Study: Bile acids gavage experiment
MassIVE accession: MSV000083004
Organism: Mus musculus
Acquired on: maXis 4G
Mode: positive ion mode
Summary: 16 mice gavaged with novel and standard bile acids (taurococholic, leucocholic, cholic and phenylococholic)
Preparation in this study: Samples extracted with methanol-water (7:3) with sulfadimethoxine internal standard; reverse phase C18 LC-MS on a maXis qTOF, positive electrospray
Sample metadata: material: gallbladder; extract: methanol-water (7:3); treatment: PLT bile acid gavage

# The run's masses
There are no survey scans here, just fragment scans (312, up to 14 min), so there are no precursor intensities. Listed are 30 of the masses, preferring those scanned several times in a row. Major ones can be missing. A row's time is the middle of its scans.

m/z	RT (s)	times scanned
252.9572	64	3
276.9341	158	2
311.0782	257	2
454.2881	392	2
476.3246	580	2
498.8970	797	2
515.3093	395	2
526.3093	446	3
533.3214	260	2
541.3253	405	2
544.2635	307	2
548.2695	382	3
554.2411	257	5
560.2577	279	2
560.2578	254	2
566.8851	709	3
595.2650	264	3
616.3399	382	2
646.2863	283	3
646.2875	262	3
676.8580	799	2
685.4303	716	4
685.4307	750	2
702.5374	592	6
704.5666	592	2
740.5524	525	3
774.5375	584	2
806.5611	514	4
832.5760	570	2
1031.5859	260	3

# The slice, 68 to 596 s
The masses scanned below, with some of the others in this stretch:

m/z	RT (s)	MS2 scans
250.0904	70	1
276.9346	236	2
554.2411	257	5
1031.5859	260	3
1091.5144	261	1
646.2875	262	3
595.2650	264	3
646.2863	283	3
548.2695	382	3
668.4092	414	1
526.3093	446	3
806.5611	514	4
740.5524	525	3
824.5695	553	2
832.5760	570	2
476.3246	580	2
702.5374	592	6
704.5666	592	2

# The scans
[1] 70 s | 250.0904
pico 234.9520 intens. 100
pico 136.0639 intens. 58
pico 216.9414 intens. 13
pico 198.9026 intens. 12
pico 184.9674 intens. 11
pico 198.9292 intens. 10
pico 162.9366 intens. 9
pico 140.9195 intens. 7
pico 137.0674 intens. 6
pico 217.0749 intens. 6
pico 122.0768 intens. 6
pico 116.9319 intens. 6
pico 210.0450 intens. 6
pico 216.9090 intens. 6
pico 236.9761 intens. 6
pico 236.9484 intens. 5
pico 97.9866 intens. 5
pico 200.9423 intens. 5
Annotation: Best ion formula, uncertain: C10H12N5O3+. A better scan would help confirm this. Some main peaks are unassigned, so the spectrum may be mixed.

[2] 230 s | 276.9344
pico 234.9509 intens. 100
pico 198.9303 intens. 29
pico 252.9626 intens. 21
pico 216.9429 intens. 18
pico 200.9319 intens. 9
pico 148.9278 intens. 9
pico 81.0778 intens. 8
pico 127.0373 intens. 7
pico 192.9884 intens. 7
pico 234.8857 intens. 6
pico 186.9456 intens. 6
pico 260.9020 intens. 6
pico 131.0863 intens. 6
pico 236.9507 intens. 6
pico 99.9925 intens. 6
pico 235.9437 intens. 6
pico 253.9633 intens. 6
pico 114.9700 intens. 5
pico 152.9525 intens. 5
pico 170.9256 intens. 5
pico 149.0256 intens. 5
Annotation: Likely inorganic or metal-containing ion.

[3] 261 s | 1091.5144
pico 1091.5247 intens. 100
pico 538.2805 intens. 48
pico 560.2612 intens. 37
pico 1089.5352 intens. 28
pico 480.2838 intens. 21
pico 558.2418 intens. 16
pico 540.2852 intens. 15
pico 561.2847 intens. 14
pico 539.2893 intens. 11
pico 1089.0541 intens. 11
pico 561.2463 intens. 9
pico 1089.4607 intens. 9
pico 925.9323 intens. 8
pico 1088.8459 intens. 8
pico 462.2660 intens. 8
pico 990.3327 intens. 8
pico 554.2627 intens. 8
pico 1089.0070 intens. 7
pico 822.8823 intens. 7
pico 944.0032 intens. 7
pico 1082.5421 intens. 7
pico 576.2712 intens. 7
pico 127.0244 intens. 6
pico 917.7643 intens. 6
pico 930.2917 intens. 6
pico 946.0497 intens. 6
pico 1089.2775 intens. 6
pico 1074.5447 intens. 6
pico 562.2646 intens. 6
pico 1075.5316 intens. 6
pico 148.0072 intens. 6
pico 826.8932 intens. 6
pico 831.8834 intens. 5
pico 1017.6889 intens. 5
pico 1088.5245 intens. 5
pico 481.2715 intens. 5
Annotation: Best ion formula, uncertain: C52H89KN2NaO14S2+. Another ion of the same compound would help confirm this. Some main peaks are unassigned, so the spectrum may be mixed.

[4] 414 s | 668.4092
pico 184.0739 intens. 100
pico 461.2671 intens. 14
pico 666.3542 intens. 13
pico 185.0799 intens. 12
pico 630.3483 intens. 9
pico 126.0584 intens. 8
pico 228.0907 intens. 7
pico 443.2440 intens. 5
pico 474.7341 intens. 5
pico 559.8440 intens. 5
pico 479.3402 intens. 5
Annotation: Ranked ion formulas (unconfirmed): C32H63NO11P+ 0.16. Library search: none.

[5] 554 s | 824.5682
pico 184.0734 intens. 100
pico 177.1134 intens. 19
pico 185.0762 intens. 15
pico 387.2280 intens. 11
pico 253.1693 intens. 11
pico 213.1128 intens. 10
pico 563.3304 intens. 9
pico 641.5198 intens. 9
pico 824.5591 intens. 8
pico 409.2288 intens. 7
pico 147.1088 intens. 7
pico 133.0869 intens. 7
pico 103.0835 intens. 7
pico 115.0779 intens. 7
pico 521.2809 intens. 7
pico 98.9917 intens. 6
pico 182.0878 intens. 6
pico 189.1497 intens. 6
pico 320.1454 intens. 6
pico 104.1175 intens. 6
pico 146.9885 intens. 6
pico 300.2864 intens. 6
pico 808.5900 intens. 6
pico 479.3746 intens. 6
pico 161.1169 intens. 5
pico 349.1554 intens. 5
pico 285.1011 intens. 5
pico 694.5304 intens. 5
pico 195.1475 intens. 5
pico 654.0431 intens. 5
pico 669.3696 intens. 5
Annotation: Tentatively the lipid PC 38:5;O (C46H82NO9P, [M+H]+). A better scan would help confirm this.
Annotated peaks: 161.1169 = C8H17O3+ | 189.1497 = C10H21O3+ | 213.1128 = C11H17O4+ | 253.1693 = C14H23NO3+• | 349.1554 = C19H26O4P+ | 387.2280 = C20H36O5P+ | 479.3746 = C29H51O5+

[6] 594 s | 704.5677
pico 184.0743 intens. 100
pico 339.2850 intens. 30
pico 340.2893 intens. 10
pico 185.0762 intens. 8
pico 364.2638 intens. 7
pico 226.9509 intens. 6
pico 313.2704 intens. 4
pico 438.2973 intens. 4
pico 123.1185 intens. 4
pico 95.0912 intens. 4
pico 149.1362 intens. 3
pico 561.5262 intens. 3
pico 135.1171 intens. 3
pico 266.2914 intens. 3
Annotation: Tentatively the lipid SM 33:2;O2 (C38H75N2O6P, [M+NH4]+).
Annotated peaks: 438.2973 = C21H45NO6P+

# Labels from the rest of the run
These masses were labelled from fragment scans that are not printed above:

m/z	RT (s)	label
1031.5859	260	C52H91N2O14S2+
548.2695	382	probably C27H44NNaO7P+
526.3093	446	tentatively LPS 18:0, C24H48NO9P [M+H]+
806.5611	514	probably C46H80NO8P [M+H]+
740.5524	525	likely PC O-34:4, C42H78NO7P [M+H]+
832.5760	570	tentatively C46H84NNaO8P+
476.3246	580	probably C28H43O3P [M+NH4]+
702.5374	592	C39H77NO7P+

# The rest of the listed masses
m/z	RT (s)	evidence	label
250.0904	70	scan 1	tentatively C10H12N5O3+ (the spectrum may be mixed)
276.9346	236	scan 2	probably an inorganic or metal-containing ion
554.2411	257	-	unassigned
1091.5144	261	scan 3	tentatively C52H89KN2NaO14S2+ (the spectrum may be mixed)
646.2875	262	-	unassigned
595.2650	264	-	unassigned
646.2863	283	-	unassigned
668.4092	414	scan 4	unassigned
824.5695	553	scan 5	tentatively PC 38:5;O, C46H82NO9P [M+H]+
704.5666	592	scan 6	tentatively SM 33:2;O2, C38H75N2O6P [M+NH4]+